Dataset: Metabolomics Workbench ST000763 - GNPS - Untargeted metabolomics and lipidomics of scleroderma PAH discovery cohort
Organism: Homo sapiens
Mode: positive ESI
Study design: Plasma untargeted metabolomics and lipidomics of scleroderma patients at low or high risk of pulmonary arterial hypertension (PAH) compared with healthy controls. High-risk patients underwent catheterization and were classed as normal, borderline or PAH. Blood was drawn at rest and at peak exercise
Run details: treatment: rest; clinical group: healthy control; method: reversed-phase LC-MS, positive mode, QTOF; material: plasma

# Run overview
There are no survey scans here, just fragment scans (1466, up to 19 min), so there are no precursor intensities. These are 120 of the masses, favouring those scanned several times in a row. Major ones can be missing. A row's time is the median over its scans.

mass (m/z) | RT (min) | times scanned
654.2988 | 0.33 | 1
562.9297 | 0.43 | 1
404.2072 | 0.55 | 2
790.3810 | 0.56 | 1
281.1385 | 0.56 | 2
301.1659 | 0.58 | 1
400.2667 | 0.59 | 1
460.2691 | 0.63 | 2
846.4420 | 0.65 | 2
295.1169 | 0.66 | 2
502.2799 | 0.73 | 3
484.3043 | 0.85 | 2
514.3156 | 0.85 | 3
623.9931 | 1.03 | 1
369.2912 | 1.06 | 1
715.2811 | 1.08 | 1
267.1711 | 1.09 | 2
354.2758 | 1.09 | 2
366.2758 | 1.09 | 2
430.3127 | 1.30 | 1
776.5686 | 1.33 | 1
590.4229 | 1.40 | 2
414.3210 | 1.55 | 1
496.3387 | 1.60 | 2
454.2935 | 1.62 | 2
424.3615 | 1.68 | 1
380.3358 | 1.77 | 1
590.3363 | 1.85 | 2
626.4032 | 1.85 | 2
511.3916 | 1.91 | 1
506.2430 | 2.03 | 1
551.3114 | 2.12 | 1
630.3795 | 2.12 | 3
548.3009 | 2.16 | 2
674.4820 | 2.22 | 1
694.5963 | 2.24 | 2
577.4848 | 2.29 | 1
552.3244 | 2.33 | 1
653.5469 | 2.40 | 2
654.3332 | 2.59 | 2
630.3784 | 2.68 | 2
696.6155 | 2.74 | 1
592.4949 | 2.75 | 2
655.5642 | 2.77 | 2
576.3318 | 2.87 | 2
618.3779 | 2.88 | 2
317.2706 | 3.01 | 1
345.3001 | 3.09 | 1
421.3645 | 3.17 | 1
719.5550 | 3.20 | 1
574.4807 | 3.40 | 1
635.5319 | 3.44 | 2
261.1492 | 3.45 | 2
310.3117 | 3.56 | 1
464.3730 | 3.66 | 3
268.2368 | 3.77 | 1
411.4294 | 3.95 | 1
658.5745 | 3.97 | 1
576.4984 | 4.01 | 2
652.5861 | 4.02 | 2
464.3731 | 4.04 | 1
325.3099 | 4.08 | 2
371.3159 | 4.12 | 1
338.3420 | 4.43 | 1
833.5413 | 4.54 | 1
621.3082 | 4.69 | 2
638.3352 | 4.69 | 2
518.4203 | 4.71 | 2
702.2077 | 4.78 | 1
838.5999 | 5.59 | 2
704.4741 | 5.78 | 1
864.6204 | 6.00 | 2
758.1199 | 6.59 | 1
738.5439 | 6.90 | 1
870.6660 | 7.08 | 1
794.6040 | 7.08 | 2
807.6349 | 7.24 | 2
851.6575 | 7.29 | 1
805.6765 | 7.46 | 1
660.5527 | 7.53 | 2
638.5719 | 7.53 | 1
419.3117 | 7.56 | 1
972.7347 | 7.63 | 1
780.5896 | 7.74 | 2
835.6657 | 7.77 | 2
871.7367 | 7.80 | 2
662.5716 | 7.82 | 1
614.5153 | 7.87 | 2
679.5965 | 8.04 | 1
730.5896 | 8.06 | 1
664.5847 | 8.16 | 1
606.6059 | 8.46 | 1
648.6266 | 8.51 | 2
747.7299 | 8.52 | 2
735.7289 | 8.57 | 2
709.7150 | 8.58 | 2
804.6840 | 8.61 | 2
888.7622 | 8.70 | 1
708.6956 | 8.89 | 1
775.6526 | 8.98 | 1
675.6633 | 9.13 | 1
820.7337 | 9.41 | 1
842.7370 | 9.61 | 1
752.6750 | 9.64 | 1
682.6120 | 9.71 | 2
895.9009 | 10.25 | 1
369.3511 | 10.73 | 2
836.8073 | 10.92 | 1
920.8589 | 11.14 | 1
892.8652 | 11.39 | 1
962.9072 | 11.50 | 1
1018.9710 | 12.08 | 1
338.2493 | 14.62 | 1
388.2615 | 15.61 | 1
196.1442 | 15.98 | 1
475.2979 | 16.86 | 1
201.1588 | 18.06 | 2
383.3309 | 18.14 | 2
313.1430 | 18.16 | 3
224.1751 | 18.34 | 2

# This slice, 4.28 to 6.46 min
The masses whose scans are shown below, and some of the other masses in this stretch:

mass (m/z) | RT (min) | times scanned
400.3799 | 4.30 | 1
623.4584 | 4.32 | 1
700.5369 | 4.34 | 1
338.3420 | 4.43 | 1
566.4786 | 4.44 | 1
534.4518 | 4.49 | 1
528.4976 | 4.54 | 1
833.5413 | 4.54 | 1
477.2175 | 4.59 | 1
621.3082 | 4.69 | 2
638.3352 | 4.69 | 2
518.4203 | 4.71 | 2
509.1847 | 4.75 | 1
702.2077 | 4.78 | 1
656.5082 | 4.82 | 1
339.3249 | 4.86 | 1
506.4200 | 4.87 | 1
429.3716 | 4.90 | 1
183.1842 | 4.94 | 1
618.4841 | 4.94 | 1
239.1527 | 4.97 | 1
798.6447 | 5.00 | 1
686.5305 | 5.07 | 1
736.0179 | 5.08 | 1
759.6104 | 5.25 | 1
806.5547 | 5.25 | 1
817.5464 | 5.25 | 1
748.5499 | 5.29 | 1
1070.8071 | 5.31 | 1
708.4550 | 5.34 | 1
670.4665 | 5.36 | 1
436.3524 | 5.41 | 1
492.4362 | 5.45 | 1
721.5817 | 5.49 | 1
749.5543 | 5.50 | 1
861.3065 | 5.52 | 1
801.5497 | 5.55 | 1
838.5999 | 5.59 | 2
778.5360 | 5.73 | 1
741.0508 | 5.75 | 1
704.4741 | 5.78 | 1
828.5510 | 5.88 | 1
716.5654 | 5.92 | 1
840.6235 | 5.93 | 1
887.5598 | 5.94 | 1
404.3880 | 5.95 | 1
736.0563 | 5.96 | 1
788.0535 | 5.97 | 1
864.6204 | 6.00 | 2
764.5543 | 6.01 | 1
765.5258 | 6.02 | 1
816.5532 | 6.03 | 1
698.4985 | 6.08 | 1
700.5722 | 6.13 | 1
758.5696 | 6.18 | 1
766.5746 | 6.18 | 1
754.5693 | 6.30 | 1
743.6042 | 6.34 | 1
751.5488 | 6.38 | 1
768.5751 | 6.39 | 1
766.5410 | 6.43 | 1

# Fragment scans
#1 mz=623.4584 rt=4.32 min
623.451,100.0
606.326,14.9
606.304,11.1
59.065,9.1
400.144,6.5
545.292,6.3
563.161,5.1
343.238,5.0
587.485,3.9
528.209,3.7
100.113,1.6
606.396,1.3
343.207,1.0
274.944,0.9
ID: Losses from the precursor: HCl to 587.485. Fragments with one fitting formula: 100.113 C6H14N+.

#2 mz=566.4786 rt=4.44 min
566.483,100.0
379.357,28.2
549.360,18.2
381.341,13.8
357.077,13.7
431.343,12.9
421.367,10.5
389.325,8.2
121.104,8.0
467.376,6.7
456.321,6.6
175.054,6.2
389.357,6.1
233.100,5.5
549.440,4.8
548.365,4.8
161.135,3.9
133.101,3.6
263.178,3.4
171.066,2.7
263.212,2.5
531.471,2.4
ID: Ion formula probably C34H64NO5+. This scan alone may not settle the call.

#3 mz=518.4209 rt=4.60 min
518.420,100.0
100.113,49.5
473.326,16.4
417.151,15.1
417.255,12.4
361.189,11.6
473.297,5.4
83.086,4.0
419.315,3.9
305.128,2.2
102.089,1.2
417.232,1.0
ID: Fragments with one fitting formula: 100.113 C6H14N+, 83.086 C6H11+.

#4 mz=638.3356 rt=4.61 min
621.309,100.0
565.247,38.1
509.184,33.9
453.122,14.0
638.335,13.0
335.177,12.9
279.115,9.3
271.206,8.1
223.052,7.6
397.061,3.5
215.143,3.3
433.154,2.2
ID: Ion formula probably C33H54NO7P2+.
Peak assignments:
m/z 638.335 C33H54NO7P2+ (precursor)
m/z 621.309 C33H51O7P2+
m/z 565.247 C29H43O7P2+
m/z 509.184 C25H35O7P2+
m/z 453.122 C21H27O7P2+
m/z 279.115 C15H20O3P+
m/z 271.206 C19H27O+
m/z 223.052 C11H12O3P+
Candidates for C33H50O7P2 [M+NH4]+, with the chance of each:
CC(C)(C)c1ccc(OP2OCC3(CO2)COP(=O)(Oc2ccc(C(C)(C)C)cc2C(C)(C)C)OC3)c(C(C)(C)C)c1 39%
none of these 61%

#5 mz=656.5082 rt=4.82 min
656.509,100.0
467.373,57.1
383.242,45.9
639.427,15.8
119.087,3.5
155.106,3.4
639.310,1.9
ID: Ion formula probably C37H70NO8+.
Peak assignments:
m/z 656.509 C37H70NO8+ (precursor)
m/z 467.373 C28H51O5+
m/z 383.242 C21H35O6+
m/z 155.106 C9H15O2+
m/z 119.087 C9H11+

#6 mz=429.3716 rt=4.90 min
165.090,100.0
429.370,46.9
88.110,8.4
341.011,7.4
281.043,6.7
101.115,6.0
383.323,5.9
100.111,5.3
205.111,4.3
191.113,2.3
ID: Ion formula C29H49O2+; adduct and structure open. This scan alone may not settle the call.

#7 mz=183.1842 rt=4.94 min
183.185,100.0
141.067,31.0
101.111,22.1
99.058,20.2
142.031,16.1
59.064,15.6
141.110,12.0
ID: Ion formula probably C11H23N2+. This scan alone may not settle the call.

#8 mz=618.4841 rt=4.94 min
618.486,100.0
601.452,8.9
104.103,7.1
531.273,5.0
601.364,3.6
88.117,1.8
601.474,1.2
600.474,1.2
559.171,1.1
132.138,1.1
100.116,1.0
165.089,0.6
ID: Ion formula C34H69NO6P+; adduct and structure open. This scan alone may not settle the call.

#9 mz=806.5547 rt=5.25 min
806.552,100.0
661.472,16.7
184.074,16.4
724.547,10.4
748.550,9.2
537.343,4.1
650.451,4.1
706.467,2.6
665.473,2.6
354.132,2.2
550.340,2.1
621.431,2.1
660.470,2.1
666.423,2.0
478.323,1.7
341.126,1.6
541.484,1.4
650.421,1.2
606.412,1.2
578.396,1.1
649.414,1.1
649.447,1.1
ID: Ion formula probably C42H81NO11P+.
Peak assignments:
m/z 806.552 C42H81NO11P+ (precursor)
m/z 748.550 C40H79NO9P+
m/z 724.547 C38H79NO9P+
m/z 706.467 C36H69NO10P+
m/z 665.473 C35H70O9P+
m/z 661.472 C39H65O8+
m/z 649.447 C34H66O9P+
m/z 606.412 C31H61NO8P+
m/z 550.340 C23H53NO11P+
m/z 541.484 C33H65O5+
m/z 184.074 C5H15NO4P+

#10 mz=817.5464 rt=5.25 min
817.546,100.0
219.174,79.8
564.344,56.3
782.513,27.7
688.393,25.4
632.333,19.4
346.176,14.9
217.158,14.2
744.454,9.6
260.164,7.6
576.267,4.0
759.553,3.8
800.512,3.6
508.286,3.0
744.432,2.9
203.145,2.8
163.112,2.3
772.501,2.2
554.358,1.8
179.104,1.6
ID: C48H73N4O7+; most likely C48H69N3O7 as [M+NH4]+. No structure assigned. Class: Benzene and substituted derivatives.
Peak assignments:
m/z 817.546 C48H73N4O7+ (precursor)
m/z 782.513 C48H68N3O6+
m/z 688.393 C40H54N3O7+
m/z 632.333 C36H46N3O7+
m/z 564.344 C33H46N3O5+
m/z 346.176 C18H24N3O4+
m/z 219.174 C15H23O+
Candidates for C48H69N3O7 [M+NH4]+, with the chance of each:
CC(C)(C)c1cc(Cn2c(=O)n(Cc3cc(C(C)(C)C)c(O)c(C(C)(C)C)c3)c(=O)n(C(O)c3cc(C(C)(C)C)c(O)c(C(C)(C)C)c3)c2=O)cc(C(C)(C)C)c1O (in silico) 12%
CC(C)(C)c1cc(Cn2c(=O)n(Cc3cc(C(C)(C)C)c(O)c(C(C)(C)C)c3)c(=O)n(Cc3cc(C(C)(C)C)c(O)c(C(C)(C)CO)c3)c2=O)cc(C(C)(C)C)c1O (in silico) 4%
none of these 84%

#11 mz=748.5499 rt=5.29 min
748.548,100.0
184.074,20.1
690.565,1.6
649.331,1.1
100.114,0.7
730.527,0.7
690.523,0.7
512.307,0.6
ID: Ion formula probably C40H79NO9P+.
Peak assignments:
m/z 748.548 C40H79NO9P+ (precursor)
m/z 184.074 C5H15NO4P+

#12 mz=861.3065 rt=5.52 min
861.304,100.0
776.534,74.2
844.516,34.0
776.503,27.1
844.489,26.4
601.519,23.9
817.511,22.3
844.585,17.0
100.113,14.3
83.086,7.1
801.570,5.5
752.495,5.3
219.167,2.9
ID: Fragments with one fitting formula: 100.113 C6H14N+, 83.086 C6H11+.

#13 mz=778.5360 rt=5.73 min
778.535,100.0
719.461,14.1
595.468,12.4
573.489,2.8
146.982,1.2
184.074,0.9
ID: Ion formula probably C42H78NNaO8P+. Class: Glycerophospholipids.
Peak assignments:
m/z 778.535 C42H78NNaO8P+ (precursor)
m/z 719.461 C39H69NaO8P+
m/z 146.982 C2H5NaO4P+

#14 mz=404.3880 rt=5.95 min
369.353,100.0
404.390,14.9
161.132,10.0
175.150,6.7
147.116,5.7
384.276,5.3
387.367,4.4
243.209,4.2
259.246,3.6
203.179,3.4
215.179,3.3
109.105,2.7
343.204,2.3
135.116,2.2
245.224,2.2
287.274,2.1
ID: Formula candidates: C27H50NO+ 0.78. The first would be C27H49NO as [M+H]+. Under C27H50NO+: assigned product ions: 369.353 C27H45+, 147.116 C11H15+. Losses from the precursor: H2O + NH3 to 369.353.

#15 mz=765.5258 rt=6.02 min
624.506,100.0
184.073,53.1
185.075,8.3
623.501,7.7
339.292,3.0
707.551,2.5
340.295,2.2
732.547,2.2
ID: Ion formula C43H75NO8P+; adduct and structure open. What was isolated is the M+1 isotope of that ion.

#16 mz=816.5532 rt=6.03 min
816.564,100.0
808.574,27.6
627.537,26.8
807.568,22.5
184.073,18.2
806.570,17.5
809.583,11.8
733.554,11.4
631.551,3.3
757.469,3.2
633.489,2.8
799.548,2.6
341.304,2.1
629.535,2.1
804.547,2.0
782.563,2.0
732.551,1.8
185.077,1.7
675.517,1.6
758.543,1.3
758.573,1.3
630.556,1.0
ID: Ion formula probably C45H80NNaO8P+. This scan alone may not settle the call.

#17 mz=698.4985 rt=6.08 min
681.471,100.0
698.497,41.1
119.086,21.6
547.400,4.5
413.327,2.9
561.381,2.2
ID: Ion formula probably C42H68NO7+.
Peak assignments:
m/z 698.497 C42H68NO7+ (precursor)
m/z 681.471 C42H65O7+
m/z 547.400 C33H55O6+
m/z 119.086 C9H11+
Candidates for C42H64O7 [M+NH4]+, with the chance of each:
CCCCCCCCCCCCCCCCCC(=O)OCC(O)C1OC(c2ccc(C)c(C)c2)OC2COC(c3ccc(C)c(C)c3)OC21 14%
none of these 86%

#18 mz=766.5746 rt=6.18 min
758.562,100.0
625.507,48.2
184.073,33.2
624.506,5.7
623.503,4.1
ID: Ion formula C44H81NO7P+; adduct and structure open.

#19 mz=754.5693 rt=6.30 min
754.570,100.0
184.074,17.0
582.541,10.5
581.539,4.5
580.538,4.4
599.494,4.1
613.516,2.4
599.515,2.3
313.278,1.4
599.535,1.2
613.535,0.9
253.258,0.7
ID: Ion formula probably C43H81NO7P+.
Peak assignments:
m/z 754.570 C43H81NO7P+ (precursor)
m/z 613.535 C37H74O4P+
m/z 599.515 C36H72O4P+
m/z 599.494 C38H65NO4+•
m/z 184.074 C5H15NO4P+

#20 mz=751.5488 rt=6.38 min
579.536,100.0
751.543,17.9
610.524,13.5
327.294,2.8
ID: Ion formula probably C40H80O10P+.
Peak assignments:
m/z 751.543 C40H80O10P+ (precursor)
m/z 579.536 C37H71O4+

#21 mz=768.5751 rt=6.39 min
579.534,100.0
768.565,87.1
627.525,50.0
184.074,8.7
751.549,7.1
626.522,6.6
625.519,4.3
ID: [M+NH4]+ of PG 34:0, C40H79O10P (rule-based lipid annotation).
Peak assignments:
m/z 751.549 C40H80O10P+
m/z 625.519 C34H74O7P+
m/z 579.534 C37H71O4+

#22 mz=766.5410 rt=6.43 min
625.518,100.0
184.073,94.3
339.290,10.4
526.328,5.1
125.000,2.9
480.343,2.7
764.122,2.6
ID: Ion formula C43H77NO8P+; adduct and structure open. Class: Glycerophospholipids.
Peak assignments:
m/z 526.328 C28H49NO6P+
m/z 339.290 C21H39O3+
m/z 184.073 C5H15NO4P+

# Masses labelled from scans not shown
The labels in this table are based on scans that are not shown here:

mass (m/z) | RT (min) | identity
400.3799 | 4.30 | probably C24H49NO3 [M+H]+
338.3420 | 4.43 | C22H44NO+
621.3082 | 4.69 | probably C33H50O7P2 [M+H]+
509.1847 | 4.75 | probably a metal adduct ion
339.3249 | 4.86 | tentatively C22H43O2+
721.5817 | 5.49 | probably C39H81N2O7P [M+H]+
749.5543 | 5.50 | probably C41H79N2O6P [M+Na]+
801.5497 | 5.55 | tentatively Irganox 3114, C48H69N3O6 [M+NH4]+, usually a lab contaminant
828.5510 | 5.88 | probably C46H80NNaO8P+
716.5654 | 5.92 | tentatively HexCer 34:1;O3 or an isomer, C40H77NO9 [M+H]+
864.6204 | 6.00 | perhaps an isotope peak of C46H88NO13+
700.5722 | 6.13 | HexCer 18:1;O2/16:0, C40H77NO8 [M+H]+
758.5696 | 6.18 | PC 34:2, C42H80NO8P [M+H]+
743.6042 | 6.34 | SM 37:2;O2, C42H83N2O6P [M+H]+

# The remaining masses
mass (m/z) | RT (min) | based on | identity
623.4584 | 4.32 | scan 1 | unlabelled
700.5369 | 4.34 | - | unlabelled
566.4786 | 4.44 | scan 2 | tentatively C34H64NO5+
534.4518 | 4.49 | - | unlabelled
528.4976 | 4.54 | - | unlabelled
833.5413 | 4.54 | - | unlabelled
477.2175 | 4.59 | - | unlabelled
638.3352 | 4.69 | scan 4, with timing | probably [M+NH4]+ of the molecule that gives 621.3082 (C33H50O7P2)
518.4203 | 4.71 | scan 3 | unlabelled
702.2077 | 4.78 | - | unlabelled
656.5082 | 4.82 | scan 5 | tentatively C37H70NO8+
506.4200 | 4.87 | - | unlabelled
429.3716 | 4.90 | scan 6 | probably C29H49O2+
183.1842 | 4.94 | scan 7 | tentatively C11H23N2+
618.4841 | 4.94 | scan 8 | probably C34H69NO6P+
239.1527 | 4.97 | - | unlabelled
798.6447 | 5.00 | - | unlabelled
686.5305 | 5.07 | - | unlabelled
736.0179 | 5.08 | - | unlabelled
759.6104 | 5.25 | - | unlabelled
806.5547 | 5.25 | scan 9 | tentatively C42H81NO11P+
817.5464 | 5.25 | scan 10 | probably C48H69N3O7 [M+NH4]+
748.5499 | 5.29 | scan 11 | tentatively C40H79NO9P+
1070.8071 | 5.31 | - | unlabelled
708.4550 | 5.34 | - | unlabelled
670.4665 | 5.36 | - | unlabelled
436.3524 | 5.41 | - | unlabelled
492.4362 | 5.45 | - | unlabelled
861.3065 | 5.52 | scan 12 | unlabelled
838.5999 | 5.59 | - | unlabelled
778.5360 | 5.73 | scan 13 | tentatively C42H78NNaO8P+
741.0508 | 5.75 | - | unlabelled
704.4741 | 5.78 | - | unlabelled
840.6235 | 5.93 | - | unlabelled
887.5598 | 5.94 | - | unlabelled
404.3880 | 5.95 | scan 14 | unlabelled
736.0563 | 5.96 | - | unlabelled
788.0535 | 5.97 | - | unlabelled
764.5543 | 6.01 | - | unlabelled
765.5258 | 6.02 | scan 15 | perhaps an isotope peak of C43H75NO8P+
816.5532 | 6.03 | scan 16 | tentatively C45H80NNaO8P+
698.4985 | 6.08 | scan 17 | tentatively C42H68NO7+
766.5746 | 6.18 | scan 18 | probably C44H81NO7P+
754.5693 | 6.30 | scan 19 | tentatively C43H81NO7P+
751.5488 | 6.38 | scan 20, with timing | probably [M+H]+ of the molecule that gives 768.5751 (PG 34:0 or its isomer BMP)
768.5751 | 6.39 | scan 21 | PG 34:0 or its isomer BMP, C40H79O10P [M+NH4]+
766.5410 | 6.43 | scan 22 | C43H77NO8P+

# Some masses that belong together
- At 4.69 min, 2 masses probably come from one molecule, C33H50O7P2: 621.3082 [M+H]+ and 638.3352 [M+NH4]+.
- At 6.39 min, 2 masses probably come from one molecule, PG 34:0 or its isomer BMP (C40H79O10P): 768.5751 [M+NH4]+ and 751.5488 [M+H]+.